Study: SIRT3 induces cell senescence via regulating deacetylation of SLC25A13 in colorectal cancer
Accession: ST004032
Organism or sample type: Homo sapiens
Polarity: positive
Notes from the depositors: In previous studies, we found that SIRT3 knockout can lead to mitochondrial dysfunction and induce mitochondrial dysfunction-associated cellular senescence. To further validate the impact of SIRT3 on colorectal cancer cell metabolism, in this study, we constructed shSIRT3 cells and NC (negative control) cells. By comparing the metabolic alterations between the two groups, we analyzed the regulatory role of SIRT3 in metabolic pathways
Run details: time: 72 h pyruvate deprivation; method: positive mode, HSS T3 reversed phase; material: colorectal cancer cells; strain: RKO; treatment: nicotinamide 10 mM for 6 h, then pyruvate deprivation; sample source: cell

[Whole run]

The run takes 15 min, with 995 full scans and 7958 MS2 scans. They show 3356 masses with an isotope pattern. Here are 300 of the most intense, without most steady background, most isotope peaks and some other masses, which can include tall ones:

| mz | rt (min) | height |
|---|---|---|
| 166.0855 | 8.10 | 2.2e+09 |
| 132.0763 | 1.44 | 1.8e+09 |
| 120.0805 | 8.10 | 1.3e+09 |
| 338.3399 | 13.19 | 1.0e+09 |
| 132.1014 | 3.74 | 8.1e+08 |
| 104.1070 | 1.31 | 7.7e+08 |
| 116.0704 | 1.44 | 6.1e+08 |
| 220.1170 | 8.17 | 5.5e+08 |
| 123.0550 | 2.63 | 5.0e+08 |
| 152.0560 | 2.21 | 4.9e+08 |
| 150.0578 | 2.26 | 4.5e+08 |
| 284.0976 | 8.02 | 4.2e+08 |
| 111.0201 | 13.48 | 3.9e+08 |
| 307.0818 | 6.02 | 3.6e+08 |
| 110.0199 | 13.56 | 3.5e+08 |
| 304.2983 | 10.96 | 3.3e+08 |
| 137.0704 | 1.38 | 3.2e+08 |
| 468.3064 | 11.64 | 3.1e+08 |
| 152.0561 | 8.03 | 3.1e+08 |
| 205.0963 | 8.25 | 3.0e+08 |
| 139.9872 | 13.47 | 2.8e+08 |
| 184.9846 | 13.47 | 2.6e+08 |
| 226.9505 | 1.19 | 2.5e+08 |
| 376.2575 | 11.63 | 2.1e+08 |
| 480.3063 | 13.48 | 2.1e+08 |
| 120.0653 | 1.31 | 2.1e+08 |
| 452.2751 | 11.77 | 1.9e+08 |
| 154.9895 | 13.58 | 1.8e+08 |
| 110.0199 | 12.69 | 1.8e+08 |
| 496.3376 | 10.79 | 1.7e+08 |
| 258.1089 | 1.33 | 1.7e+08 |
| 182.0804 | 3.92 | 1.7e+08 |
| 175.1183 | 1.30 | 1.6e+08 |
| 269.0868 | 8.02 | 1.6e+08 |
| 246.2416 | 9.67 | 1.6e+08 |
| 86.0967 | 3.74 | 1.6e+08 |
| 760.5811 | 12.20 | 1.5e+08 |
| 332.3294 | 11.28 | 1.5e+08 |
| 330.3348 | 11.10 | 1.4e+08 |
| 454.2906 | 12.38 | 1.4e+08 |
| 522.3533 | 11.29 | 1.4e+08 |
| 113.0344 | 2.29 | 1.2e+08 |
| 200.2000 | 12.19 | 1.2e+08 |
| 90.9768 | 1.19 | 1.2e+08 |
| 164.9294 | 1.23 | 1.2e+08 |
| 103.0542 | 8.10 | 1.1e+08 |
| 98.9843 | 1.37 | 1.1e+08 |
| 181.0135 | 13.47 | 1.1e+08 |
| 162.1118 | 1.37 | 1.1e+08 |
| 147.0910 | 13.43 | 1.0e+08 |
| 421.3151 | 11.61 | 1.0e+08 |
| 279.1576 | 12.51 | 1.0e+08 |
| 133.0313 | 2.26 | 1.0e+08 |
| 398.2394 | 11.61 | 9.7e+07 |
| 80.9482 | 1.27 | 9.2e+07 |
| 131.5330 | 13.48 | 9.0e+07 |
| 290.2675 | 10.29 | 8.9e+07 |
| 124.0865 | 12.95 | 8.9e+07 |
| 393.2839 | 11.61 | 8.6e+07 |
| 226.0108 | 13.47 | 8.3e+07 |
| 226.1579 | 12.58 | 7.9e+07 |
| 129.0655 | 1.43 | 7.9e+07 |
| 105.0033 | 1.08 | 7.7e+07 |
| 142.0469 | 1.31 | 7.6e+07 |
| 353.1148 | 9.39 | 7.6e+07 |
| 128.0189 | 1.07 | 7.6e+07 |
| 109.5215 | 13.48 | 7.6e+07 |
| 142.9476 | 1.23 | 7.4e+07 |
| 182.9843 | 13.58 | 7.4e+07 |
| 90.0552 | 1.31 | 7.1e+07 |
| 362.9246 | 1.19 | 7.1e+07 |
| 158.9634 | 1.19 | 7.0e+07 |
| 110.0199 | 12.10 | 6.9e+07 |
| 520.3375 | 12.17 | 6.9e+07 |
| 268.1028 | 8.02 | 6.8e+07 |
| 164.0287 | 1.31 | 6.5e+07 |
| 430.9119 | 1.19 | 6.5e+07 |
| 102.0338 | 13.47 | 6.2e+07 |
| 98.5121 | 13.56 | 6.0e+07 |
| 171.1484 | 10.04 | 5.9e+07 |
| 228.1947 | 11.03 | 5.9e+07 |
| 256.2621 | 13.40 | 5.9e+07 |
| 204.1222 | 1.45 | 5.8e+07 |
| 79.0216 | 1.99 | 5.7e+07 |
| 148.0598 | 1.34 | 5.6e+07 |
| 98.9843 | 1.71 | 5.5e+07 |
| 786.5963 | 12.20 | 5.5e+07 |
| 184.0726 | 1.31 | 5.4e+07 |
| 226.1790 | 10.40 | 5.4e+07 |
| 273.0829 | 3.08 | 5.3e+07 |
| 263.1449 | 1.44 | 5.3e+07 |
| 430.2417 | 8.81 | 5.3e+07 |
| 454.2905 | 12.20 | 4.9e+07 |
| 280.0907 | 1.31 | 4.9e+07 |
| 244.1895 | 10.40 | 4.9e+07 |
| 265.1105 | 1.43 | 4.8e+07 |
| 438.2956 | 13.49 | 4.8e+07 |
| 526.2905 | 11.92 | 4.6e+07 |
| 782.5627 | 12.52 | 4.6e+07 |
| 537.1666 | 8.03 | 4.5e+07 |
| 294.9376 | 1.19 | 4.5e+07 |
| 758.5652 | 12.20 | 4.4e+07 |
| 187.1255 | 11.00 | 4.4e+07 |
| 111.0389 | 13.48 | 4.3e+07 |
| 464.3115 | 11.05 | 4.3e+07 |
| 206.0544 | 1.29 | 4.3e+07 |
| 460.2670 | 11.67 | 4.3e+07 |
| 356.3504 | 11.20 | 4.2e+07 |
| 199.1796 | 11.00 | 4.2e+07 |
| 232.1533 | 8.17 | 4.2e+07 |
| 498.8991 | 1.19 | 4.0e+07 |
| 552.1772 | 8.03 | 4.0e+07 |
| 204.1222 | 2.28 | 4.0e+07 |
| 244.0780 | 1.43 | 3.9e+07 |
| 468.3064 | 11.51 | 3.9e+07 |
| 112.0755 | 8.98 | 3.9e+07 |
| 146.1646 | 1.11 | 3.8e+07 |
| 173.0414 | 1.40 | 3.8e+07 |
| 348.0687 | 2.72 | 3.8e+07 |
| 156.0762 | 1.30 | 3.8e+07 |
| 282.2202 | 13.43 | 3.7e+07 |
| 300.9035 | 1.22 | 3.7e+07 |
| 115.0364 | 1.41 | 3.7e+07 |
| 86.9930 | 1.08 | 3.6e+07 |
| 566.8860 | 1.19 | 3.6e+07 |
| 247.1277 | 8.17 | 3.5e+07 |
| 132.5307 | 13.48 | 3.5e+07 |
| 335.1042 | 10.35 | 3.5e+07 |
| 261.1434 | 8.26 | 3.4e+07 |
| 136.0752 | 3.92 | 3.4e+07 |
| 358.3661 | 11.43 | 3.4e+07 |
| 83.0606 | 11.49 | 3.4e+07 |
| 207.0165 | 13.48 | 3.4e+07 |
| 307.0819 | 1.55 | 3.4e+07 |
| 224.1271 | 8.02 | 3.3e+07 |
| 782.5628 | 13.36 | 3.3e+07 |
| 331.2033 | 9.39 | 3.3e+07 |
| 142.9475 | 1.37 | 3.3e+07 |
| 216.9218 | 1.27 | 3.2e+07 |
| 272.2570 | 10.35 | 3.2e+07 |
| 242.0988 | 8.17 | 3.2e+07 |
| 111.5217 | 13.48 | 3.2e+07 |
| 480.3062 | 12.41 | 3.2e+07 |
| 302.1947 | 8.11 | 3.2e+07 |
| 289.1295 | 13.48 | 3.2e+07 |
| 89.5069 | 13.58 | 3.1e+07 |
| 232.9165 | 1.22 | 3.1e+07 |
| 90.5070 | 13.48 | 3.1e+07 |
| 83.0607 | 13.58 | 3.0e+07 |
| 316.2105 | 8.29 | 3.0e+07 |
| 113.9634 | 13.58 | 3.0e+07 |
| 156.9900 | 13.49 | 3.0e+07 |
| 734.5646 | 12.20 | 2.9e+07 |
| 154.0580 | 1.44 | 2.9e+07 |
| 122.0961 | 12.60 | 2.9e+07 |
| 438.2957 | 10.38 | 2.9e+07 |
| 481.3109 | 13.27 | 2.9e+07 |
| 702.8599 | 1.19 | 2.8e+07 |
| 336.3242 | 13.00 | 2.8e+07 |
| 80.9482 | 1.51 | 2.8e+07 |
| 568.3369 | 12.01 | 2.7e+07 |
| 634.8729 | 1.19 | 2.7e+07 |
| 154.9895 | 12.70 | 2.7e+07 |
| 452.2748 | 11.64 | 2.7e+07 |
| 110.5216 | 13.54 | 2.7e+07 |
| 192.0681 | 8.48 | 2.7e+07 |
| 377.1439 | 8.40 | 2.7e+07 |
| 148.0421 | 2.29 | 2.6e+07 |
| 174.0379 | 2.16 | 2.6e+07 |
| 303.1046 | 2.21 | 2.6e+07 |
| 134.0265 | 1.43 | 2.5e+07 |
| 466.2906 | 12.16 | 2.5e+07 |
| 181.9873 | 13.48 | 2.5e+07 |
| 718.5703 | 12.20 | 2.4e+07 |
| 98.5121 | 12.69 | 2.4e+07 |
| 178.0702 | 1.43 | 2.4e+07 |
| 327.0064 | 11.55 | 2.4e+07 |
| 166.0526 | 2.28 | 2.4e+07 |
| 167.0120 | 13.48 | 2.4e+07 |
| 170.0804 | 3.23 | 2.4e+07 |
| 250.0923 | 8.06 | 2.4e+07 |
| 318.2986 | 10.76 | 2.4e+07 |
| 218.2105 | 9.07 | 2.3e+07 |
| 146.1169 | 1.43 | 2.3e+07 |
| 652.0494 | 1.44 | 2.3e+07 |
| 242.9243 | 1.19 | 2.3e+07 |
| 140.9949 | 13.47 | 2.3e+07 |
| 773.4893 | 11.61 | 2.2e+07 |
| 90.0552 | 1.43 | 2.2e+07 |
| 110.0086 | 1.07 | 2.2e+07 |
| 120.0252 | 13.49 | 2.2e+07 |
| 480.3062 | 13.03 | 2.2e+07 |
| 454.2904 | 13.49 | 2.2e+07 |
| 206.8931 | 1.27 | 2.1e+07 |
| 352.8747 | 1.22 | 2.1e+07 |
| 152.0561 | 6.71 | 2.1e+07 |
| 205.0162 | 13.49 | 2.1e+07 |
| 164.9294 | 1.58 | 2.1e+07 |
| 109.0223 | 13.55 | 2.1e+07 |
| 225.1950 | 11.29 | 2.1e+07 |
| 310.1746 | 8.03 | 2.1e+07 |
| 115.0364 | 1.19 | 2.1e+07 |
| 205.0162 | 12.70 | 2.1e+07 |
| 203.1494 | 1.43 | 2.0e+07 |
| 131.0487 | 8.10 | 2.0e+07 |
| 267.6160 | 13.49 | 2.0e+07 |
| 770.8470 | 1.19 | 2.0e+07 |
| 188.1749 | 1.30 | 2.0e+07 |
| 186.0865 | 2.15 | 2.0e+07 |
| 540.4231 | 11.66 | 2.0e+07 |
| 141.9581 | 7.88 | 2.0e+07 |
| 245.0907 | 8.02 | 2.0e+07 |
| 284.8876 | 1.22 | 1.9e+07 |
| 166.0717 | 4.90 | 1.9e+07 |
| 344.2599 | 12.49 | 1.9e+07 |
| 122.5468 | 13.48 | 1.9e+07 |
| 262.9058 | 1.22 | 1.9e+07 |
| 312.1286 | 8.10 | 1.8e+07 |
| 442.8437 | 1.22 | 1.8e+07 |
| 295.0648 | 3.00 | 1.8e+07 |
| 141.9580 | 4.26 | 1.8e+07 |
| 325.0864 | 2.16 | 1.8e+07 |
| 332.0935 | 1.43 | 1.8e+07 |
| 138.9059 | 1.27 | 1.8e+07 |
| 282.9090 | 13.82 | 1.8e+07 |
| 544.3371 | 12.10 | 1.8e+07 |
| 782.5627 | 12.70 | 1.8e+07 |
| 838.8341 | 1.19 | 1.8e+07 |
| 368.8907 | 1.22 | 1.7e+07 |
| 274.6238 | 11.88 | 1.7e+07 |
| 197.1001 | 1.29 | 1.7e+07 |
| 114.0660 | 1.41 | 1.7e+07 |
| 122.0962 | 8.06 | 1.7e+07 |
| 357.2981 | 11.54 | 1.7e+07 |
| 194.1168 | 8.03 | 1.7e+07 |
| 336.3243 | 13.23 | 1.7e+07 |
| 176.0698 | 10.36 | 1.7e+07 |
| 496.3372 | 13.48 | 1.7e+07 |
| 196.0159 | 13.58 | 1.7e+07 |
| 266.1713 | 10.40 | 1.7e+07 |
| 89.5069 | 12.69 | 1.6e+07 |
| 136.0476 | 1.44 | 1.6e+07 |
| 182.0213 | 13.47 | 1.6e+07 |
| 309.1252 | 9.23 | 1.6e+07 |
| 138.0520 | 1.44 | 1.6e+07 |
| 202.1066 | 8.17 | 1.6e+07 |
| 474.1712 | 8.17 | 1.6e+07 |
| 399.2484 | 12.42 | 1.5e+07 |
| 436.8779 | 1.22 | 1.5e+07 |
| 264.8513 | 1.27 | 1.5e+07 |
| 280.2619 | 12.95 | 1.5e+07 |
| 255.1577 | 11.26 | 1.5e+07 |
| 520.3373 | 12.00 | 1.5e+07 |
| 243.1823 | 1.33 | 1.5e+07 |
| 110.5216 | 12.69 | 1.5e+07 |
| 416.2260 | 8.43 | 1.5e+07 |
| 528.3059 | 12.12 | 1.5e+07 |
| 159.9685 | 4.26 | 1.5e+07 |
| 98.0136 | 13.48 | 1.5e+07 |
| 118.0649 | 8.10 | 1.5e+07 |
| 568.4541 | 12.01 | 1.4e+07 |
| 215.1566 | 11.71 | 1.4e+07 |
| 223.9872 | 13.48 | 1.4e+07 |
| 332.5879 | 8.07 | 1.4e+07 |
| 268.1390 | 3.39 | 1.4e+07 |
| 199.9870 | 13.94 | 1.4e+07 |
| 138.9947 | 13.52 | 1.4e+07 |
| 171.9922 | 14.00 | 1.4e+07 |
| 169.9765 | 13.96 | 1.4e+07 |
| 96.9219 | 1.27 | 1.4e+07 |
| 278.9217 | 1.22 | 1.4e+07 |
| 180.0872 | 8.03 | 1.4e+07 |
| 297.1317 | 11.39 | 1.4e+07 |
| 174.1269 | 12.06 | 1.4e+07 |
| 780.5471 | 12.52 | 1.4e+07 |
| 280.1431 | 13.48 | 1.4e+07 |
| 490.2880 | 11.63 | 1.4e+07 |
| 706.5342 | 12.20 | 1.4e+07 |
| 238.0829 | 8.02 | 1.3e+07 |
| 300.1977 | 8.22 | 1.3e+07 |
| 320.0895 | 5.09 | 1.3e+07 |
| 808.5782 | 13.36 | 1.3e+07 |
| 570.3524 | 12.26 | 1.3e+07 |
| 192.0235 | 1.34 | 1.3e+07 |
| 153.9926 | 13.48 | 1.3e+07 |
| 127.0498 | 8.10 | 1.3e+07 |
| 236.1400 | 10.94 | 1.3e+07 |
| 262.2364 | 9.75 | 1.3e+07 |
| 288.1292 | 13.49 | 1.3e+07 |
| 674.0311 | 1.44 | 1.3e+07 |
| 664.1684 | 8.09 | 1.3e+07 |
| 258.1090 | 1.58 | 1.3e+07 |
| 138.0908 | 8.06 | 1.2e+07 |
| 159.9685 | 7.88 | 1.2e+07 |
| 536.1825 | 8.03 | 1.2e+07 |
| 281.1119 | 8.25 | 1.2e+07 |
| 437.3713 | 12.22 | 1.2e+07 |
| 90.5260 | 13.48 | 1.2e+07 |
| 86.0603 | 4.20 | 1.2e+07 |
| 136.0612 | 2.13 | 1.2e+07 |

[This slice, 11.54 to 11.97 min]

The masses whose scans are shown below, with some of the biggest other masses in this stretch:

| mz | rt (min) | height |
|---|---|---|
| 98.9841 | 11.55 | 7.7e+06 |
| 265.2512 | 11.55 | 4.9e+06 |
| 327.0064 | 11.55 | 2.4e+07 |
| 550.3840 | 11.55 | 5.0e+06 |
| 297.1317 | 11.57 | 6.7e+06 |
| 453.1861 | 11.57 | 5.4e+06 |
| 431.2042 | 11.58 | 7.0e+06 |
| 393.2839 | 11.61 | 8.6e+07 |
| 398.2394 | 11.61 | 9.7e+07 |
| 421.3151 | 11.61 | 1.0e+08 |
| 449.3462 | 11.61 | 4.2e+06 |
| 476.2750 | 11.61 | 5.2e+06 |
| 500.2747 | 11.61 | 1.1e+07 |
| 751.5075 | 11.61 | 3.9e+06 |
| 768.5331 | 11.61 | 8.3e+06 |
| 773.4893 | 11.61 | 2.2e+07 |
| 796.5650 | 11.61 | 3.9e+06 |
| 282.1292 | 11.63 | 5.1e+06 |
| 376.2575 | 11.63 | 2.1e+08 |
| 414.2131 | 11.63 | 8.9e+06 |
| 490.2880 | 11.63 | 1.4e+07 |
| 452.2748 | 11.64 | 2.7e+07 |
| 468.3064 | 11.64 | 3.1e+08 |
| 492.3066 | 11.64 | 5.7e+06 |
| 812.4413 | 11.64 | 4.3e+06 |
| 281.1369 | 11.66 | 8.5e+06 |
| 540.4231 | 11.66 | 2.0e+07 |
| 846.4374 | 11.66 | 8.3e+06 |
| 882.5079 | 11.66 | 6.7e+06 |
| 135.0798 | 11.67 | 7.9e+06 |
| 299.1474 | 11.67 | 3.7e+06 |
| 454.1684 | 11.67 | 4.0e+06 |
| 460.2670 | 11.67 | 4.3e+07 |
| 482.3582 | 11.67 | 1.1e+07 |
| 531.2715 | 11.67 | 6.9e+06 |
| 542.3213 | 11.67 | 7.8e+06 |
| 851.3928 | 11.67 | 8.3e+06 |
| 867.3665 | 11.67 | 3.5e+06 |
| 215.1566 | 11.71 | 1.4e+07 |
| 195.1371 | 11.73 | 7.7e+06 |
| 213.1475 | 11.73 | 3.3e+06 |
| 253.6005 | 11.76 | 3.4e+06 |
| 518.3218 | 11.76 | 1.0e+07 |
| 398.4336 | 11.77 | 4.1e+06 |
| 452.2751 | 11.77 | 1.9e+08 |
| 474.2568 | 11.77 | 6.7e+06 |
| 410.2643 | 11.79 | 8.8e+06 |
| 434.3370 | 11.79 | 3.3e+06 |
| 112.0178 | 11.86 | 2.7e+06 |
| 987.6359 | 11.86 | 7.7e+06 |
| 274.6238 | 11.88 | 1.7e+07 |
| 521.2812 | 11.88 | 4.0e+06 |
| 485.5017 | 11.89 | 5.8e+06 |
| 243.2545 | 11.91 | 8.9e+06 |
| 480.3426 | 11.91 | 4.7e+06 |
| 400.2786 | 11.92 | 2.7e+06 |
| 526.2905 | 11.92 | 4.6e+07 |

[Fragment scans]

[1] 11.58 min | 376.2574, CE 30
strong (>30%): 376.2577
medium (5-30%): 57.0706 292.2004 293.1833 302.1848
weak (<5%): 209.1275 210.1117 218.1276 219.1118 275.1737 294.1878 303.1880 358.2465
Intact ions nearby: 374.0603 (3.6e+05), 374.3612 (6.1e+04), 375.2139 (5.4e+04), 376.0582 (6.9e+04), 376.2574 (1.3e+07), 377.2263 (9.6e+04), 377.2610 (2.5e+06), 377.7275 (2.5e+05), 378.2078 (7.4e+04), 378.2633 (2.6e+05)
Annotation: The ion is C21H34N3O3+.

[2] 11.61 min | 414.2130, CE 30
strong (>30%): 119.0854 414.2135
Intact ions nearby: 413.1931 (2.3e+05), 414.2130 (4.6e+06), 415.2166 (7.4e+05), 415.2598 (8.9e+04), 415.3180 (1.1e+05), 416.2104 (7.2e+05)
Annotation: Comes out with scan 1, and together they fit one molecule, C21H33N3O3, as [M+H]+ there and [M+K]+ here. [M+K]+ of C21H33N3O3; best candidate, uncertain: CC(C)(C)C(=O)Nc1cc(NC(=O)C(C)(C)C)cc(NC(=O)C(C)(C)C)c1. (p = 0.61). Class: Benzene and substituted derivatives. This ion alone may not settle the call.
Assigned peaks: 414.2135 C21H33KN3O3+ (precursor); 119.0854 C9H11+

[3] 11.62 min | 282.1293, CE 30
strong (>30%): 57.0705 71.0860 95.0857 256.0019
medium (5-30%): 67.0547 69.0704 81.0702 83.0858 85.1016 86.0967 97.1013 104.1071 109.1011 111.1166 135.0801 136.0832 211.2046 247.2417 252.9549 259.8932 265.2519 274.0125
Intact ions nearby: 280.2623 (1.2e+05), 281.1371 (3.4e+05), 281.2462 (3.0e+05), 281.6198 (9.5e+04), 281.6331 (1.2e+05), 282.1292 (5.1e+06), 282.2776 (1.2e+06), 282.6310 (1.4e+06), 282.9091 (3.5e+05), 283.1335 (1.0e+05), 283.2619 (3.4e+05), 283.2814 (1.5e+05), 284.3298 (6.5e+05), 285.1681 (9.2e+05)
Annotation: Small ions: 111.1166 C8H15+, 109.1011 C8H13+, 86.0967 C5H12N+, 85.1016 C6H13+, 83.0858 C6H11+, 81.0702 C6H9+, 71.0860 C5H11+, 69.0704 C5H9+, 67.0547 C5H7+.

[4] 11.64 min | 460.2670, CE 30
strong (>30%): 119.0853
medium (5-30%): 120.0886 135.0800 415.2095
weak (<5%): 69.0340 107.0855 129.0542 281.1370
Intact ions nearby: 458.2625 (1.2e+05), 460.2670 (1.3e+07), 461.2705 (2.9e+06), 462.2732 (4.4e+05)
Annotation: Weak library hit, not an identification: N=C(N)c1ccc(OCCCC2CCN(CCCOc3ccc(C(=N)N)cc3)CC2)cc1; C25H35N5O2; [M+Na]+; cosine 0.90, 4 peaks. Small ions: 135.0800 C9H11O+, 119.0853 C9H11+.

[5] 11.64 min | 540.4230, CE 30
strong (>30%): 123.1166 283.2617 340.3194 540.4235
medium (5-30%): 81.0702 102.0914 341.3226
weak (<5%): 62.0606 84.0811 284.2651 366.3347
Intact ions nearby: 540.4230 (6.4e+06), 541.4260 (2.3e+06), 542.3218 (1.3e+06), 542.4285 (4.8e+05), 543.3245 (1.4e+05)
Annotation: C31H58NO6+; most likely C31H57NO6 as [M+H]+. No structure assigned.

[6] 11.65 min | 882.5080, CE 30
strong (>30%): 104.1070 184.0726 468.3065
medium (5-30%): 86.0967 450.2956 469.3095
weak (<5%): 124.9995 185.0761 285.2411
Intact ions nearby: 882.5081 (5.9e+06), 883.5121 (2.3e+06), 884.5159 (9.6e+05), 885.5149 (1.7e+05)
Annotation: Small ions: 104.1070 C5H14NO+, 86.0967 C5H12N+. Often a marker: 104.1070 (choline); isomers are possible.

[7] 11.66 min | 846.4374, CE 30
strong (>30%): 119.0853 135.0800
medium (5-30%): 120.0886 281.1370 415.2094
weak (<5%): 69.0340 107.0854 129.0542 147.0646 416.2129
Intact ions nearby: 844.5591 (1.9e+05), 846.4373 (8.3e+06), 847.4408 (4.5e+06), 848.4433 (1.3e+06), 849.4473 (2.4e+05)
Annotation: Best ion formula, uncertain: C48H64NO12+. This ion alone may not settle the call. (p = 0.67).
Assigned peaks: 135.0800 C9H11O+; 119.0853 C9H11+; 69.0340 C4H5O+

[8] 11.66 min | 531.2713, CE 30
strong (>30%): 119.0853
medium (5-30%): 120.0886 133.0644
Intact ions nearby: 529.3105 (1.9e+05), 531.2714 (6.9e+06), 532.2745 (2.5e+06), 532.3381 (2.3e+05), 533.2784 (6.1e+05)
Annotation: Candidate ion formulas, none certain: C33H39O6+, score 0.78. Assuming C33H39O6+: peaks explained: 133.0644 C9H9O+, 119.0853 C9H11+.

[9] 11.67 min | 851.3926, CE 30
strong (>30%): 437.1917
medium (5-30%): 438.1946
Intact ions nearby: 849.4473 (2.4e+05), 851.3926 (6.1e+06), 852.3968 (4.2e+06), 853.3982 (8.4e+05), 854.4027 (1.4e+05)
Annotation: Appears at about the same time as scan 7, and together they fit one molecule, C48H60O12, as [M+NH4]+ there and [M+Na]+ here. So this ion is probably C48H60NaO12+.
Assigned peaks: 437.1917 C24H30NaO6+

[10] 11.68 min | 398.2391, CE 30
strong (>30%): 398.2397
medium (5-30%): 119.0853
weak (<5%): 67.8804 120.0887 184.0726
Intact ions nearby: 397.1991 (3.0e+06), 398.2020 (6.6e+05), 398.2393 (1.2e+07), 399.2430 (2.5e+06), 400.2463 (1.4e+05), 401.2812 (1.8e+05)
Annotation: Elutes with scan 2, and together they fit one molecule, C21H33N3O3, as [M+K]+ there and [M+Na]+ here. [M+Na]+ of C21H33N3O3; best candidate, uncertain: CC(C)(C)C(=O)Nc1cc(NC(=O)C(C)(C)C)cc(NC(=O)C(C)(C)C)c1. (p = 0.61). Class: Benzene and substituted derivatives. This ion alone may not settle the call.
Assigned peaks: 398.2397 C21H33N3NaO3+ (precursor); 119.0853 C9H11+

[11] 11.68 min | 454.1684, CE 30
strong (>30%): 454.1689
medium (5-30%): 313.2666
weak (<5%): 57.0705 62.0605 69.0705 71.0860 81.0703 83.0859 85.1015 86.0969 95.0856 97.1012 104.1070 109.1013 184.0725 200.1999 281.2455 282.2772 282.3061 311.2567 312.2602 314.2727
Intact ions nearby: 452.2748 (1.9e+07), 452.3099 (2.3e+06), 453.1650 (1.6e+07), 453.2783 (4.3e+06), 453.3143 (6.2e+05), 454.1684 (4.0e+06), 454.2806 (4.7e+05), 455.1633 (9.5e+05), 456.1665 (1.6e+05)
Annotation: Small ions: 104.1070 C5H14NO+, 97.1012 C7H13+, 95.0856 C7H11+, 86.0969 C5H12N+, 85.1015 C6H13+, 83.0859 C6H11+, 81.0703 C6H9+, 71.0860 C5H11+, 69.0705 C5H9+, 62.0605 C2H8NO+.

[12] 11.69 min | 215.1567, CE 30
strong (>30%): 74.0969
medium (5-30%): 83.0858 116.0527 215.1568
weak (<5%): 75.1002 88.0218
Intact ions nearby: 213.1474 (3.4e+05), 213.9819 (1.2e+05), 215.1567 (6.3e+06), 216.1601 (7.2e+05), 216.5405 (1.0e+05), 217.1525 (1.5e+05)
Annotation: Likely 3-cyclohexyl-1,1-diethylthiourea, CCN(CC)C(=S)NC1CCCCC1 (C11H22N2S, [M+H]+). (p = 0.77). Class: Thioureas.
Assigned peaks: 215.1568 C11H23N2S+ (precursor); 116.0527 C5H10NS+ (*C(=S)N(CC)CC); 88.0218 C3H6NS+; 83.0858 C6H11+ (*C1CCCCC1); 74.0969 C4H12N+ (*N(CC)CC)
Candidates for C11H22N2S [M+H]+, with the chance of each: 0.77 3-cyclohexyl-1,1-diethylthiourea, CCN(CC)C(=S)NC1CCCCC1; 0.23 other

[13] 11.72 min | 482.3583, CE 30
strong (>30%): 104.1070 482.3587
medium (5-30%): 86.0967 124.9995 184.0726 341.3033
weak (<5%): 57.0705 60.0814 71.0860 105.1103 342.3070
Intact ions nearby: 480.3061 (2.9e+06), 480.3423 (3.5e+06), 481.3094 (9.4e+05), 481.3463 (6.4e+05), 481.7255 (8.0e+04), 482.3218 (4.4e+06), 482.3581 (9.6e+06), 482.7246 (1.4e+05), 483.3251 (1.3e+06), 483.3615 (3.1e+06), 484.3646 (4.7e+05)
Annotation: LPC O-16:0, C24H52NO6P, [M+H]+ (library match). The spectrum gives chain length, not branching or attachment site. (ether lysophosphatidylcholine).
Assigned peaks: 482.3587 C24H53NO6P+ (precursor); 184.0726 C5H15NO4P+; 124.9995 C2H6O4P+; 104.1070 C5H14NO+; 86.0967 C5H12N+; 71.0860 C5H11+; 60.0814 C3H10N+; 57.0705 C4H9+

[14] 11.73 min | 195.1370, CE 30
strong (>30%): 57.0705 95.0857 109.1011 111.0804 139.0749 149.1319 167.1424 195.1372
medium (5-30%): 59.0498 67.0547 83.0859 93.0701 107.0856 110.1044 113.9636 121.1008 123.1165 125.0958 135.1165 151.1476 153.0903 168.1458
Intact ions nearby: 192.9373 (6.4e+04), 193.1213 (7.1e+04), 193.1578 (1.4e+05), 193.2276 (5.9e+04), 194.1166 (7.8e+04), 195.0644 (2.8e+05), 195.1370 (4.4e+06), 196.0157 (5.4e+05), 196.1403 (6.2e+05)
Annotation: The ion is C12H19O2+. (p = 1.00).
Assigned peaks: 195.1372 C12H19O2+ (precursor); 167.1424 C11H19O+; 153.0903 C9H13O2+; 151.1476 C11H19+; 149.1319 C11H17+; 139.0749 C8H11O2+; 135.1165 C10H15+; 125.0958 C8H13O+; 123.1165 C9H15+; 121.1008 C9H13+; 111.0804 C7H11O+; 109.1011 C8H13+; 107.0856 C8H11+; 95.0857 C7H11+; 93.0701 C7H9+; 83.0859 C6H11+; 67.0547 C5H7+; 59.0498 C3H7O+; 57.0705 C4H9+

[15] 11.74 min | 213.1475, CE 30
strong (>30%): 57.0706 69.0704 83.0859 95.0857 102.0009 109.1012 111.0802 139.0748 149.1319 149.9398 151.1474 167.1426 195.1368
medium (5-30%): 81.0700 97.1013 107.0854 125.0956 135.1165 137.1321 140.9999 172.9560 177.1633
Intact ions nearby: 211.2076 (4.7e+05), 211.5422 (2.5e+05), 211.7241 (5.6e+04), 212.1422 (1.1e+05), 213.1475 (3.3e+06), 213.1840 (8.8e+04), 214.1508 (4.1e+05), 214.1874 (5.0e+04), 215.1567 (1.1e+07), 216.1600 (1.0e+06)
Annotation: Losses from the precursor: H2O to 195.1368, CH2O2 to 167.1426, CH2O2 + H2O to 149.1319. Small ions: 167.1426 C11H19O+, 151.1474 C11H19+, 149.1319 C11H17+, 137.1321 C10H17+, 135.1165 C10H15+, 111.0802 C7H11O+, 109.1012 C8H13+, 107.0854 C8H11+, 97.1013 C7H13+, 95.0857 C7H11+, 83.0859 C6H11+, 81.0700 C6H9+, 69.0704 C5H9+.

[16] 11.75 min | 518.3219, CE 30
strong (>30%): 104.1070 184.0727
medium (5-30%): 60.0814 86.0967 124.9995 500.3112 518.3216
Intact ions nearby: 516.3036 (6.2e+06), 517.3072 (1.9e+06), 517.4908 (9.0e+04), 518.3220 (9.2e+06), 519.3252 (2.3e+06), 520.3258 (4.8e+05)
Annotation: Lipid: LPC 18:3 (C26H48NO7P, [M+H]+).
Assigned peaks: 518.3216 C26H49NO7P+ (precursor); 184.0727 C5H15NO4P+; 124.9995 C2H6O4P+; 104.1070 C5H14NO+; 86.0967 C5H12N+; 60.0814 C3H10N+

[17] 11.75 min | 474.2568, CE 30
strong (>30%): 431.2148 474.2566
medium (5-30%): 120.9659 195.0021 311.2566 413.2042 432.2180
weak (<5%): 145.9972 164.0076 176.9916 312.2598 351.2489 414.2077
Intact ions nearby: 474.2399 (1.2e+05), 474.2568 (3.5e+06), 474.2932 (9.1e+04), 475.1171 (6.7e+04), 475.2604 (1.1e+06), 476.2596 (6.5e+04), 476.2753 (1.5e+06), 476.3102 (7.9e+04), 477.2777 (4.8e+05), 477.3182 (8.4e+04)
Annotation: The ion is C21H42NNaO7P+.

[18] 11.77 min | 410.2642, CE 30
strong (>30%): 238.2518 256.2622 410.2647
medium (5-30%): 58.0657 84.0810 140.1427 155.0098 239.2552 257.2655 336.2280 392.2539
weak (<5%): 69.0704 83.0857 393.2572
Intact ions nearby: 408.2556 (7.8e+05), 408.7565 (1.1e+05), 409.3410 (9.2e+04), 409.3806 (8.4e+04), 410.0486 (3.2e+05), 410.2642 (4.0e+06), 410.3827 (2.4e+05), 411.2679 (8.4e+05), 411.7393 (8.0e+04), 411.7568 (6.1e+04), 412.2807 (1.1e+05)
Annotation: The ion is C19H41NO6P+.

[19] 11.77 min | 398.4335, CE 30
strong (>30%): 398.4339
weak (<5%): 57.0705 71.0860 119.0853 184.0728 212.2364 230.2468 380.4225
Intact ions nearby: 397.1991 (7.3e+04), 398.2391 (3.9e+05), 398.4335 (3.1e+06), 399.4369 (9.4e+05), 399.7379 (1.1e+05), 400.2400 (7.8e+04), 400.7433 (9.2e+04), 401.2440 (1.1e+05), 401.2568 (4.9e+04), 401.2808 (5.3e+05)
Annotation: Small ions: 119.0853 C9H11+, 71.0860 C5H11+.

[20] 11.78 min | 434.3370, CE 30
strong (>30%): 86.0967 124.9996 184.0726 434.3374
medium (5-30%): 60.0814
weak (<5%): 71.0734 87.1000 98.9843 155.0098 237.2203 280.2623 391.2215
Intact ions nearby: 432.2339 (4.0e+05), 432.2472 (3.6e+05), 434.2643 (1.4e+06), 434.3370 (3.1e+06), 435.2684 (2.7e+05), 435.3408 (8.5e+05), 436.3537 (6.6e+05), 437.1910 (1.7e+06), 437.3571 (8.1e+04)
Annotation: C23H49NO4P+; most likely C23H48NO4P as [M+H]+. No structure assigned. (p = 0.82). Class: Organonitrogen compounds.
Assigned peaks: 434.3374 C23H49NO4P+ (precursor); 184.0726 C5H15NO4P+; 124.9996 C2H6O4P+; 86.0967 C5H12N+; 60.0814 C3H10N+

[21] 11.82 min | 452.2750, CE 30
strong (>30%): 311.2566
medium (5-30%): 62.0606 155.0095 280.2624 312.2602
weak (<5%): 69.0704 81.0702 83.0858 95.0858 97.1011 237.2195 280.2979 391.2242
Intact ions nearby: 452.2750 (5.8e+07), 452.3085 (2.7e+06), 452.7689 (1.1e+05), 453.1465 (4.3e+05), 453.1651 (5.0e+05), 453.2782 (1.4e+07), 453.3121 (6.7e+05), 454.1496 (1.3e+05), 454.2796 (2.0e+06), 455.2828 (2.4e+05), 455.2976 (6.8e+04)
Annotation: Level 3: LPE 16:1 | C21H42NO7P | [M+H]+. Double-bond position and branching are not determined.
Assigned peaks: 280.2624 C18H34NO+; 155.0095 C3H8O5P+; 95.0858 C7H11+; 83.0858 C6H11+; 81.0702 C6H9+; 62.0606 C2H8NO+

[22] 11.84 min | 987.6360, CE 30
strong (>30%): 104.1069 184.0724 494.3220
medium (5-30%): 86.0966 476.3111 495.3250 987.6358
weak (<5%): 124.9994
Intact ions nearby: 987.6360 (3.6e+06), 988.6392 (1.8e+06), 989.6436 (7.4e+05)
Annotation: Best ion formula, uncertain: C48H97N2O14P2+. (p = 0.88). Class: Glycerophospholipids.
Assigned peaks: 987.6358 C48H97N2O14P2+ (precursor); 184.0724 C5H15NO4P+; 124.9994 C2H6O4P+; 104.1069 C5H14NO+; 86.0966 C5H12N+

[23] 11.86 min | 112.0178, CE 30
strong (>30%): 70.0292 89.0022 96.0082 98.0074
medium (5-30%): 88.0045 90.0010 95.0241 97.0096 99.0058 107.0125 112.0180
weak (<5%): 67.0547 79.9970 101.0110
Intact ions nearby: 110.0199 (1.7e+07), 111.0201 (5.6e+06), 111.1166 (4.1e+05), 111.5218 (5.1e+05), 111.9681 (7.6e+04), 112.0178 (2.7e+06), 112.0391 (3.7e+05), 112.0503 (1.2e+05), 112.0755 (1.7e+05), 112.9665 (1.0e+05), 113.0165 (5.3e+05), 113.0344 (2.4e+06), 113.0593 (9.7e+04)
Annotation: Not annotated.

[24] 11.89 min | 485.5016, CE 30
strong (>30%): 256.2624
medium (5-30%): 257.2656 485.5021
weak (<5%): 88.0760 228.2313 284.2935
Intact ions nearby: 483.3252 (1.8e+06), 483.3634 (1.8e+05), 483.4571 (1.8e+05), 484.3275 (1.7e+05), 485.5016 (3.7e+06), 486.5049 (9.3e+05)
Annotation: Candidate ion formulas, none certain: C30H65N2O2+, score 0.89. The first would be C30H64N2O2 as [M+H]+.

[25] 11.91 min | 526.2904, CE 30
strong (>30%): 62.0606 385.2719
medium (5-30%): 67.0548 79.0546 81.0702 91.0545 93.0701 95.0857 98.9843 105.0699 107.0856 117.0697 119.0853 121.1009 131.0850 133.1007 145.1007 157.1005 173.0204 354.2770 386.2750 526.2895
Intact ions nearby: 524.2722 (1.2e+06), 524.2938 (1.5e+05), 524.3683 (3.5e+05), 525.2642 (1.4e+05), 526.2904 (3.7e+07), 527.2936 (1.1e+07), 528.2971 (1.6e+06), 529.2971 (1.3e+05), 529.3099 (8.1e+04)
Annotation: lysophosphatidylethanolamine; LPE 22:6; C27H44NO7P; [M+H]+.
Assigned peaks: 526.2895 C27H45NO7P+ (precursor); 173.0204 C3H10O6P+; 157.1005 C12H13+; 145.1007 C11H13+; 133.1007 C10H13+; 131.0850 C10H11+; 121.1009 C9H13+; 119.0853 C9H11+; 117.0697 C9H9+; 107.0856 C8H11+; 105.0699 C8H9+; 98.9843 H4O4P+; 95.0857 C7H11+; 93.0701 C7H9+; 91.0545 C7H7+; 81.0702 C6H9+; 79.0546 C6H7+; 67.0548 C5H7+; 62.0606 C2H8NO+

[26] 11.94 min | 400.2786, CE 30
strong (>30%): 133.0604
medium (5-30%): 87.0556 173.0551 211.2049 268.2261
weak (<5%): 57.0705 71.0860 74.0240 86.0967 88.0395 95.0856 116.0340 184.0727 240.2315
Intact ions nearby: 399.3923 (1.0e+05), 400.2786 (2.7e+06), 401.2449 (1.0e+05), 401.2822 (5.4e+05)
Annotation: [M+H]+ of C20H37N3O5; a weak lead is CCCCCCCCCCCCCC(=O)NCC(=O)NC(CC(N)=O)C(=O)O or something close to it. (p = 0.68). Class: Carboxylic acids and derivatives.
Assigned peaks: 268.2261 C16H30NO2+; 211.2049 C14H27O+; 173.0551 C6H9N2O4+; 133.0604 C4H9N2O3+; 87.0556 C3H7N2O+; 86.0967 C5H12N+; 57.0705 C4H9+

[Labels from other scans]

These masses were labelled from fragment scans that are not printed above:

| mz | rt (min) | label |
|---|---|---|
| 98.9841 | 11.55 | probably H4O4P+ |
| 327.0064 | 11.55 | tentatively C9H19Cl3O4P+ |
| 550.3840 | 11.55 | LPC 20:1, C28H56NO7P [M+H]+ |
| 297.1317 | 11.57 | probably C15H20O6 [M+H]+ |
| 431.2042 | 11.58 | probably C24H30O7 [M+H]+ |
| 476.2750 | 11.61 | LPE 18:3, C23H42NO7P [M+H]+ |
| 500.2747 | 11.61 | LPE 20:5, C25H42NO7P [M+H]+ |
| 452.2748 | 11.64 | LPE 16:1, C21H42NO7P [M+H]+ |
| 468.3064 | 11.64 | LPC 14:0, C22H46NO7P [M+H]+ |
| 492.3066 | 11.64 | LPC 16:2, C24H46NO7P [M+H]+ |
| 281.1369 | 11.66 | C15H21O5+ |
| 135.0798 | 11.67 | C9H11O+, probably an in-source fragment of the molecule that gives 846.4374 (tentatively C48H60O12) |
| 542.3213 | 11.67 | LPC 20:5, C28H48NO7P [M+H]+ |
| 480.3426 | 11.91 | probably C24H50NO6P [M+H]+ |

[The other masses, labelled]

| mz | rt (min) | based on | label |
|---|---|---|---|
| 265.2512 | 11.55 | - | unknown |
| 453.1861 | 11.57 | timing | probably [M+Na]+ of the molecule that gives 431.2042 (C24H30O7) |
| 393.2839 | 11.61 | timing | probably [M+NH4]+ of the molecule that gives 398.2394 (C21H33N3O3), usually a lab contaminant |
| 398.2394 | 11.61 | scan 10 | tentatively CC(C)(C)C(=O)Nc1cc(NC(=O)C(C)(C)C)cc(NC(=O)C(C)(C)C)c1, C21H33N3O3 [M+Na]+, usually a lab contaminant |
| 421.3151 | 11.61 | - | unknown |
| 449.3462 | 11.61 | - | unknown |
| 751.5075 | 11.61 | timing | probably [2M+H]+ of the molecule that gives 398.2394 (C21H33N3O3), usually a lab contaminant |
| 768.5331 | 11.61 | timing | probably [2M+NH4]+ of the molecule that gives 398.2394 (C21H33N3O3), usually a lab contaminant |
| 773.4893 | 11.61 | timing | probably [2M+Na]+ of the molecule that gives 398.2394 (C21H33N3O3), usually a lab contaminant |
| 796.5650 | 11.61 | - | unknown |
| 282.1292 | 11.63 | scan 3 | unknown |
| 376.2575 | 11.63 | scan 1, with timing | probably [M+H]+ of the molecule that gives 398.2394 (C21H33N3O3), usually a lab contaminant |
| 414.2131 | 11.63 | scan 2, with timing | probably [M+K]+ of the molecule that gives 398.2394 (C21H33N3O3), usually a lab contaminant |
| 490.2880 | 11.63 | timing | probably [M+Na]+ of the molecule that gives 468.3064 (LPC 14:0) |
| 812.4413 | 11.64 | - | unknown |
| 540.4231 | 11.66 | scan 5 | probably C31H57NO6 [M+H]+ |
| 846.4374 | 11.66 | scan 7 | tentatively C48H64NO12+, which with 851.3928, 867.3665 and 135.0798 fits [M+NH4]+ of C48H60O12 |
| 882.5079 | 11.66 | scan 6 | unknown |
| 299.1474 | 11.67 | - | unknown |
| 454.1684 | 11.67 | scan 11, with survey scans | probably an isotope peak of 453.1650 |
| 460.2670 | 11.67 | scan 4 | unknown |
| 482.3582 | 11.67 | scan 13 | putatively LPC O-16:0, C24H52NO6P [M+H]+ |
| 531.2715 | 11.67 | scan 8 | unknown |
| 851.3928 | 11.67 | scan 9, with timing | probably [M+Na]+ of the molecule that gives 846.4374 (tentatively C48H60O12) |
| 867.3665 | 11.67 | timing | probably [M+K]+ of the molecule that gives 846.4374 (tentatively C48H60O12) |
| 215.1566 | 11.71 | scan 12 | likely 3-cyclohexyl-1,1-diethylthiourea, C11H22N2S [M+H]+, usually a lab contaminant |
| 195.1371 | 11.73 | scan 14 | C12H19O2+ |
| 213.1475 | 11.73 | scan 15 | unknown |
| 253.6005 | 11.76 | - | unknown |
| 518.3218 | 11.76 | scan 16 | LPC 18:3, C26H48NO7P [M+H]+ |
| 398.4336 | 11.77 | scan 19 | unknown |
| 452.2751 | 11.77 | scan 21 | LPE 16:1, C21H42NO7P [M+H]+ |
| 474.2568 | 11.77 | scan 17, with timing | probably [M+Na]+ of the molecule that gives 452.2751 (LPE 16:1) |
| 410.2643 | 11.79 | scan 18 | probably C19H41NO6P+ |
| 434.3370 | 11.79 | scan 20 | probably C23H48NO4P [M+H]+ |
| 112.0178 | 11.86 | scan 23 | unknown |
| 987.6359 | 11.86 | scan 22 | tentatively C48H97N2O14P2+ |
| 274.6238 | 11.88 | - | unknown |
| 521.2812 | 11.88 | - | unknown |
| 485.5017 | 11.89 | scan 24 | unknown |
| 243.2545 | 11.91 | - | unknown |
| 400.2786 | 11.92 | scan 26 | tentatively CCCCCCCCCCCCCC(=O)NCC(=O)NC(CC(N)=O)C(=O)O or an isomer, C20H37N3O5 [M+H]+ |
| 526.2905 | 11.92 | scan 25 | LPE 22:6, C27H44NO7P [M+H]+ |

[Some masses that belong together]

- At 11.58 min, 2 masses probably come from one molecule, C24H30O7: 431.2042 [M+H]+ and 453.1861 [M+Na]+.
- At 11.61 min, 7 masses probably come from one molecule, tentatively CC(C)(C)C(=O)Nc1cc(NC(=O)C(C)(C)C)cc(NC(=O)C(C)(C)C)c1 (C21H33N3O3), usually a lab contaminant: 398.2394 [M+Na]+, 376.2575 [M+H]+, 393.2839 [M+NH4]+, 414.2131 [M+K]+, 751.5075 [2M+H]+, 773.4893 [2M+Na]+ and 768.5331 [2M+NH4]+.
- At 11.64 min, 2 masses probably come from one molecule, LPC 14:0 (C22H46NO7P): 468.3064 [M+H]+ and 490.2880 [M+Na]+.
- At 11.66 min, 4 masses probably come from one molecule, C48H60O12: 846.4374 [M+NH4]+, 851.3928 [M+Na]+, 867.3665 [M+K]+ and 135.0798 fragment.
- At 11.77 min, 2 masses probably come from one molecule, LPE 16:1 (C21H42NO7P): 452.2751 [M+H]+ and 474.2568 [M+Na]+.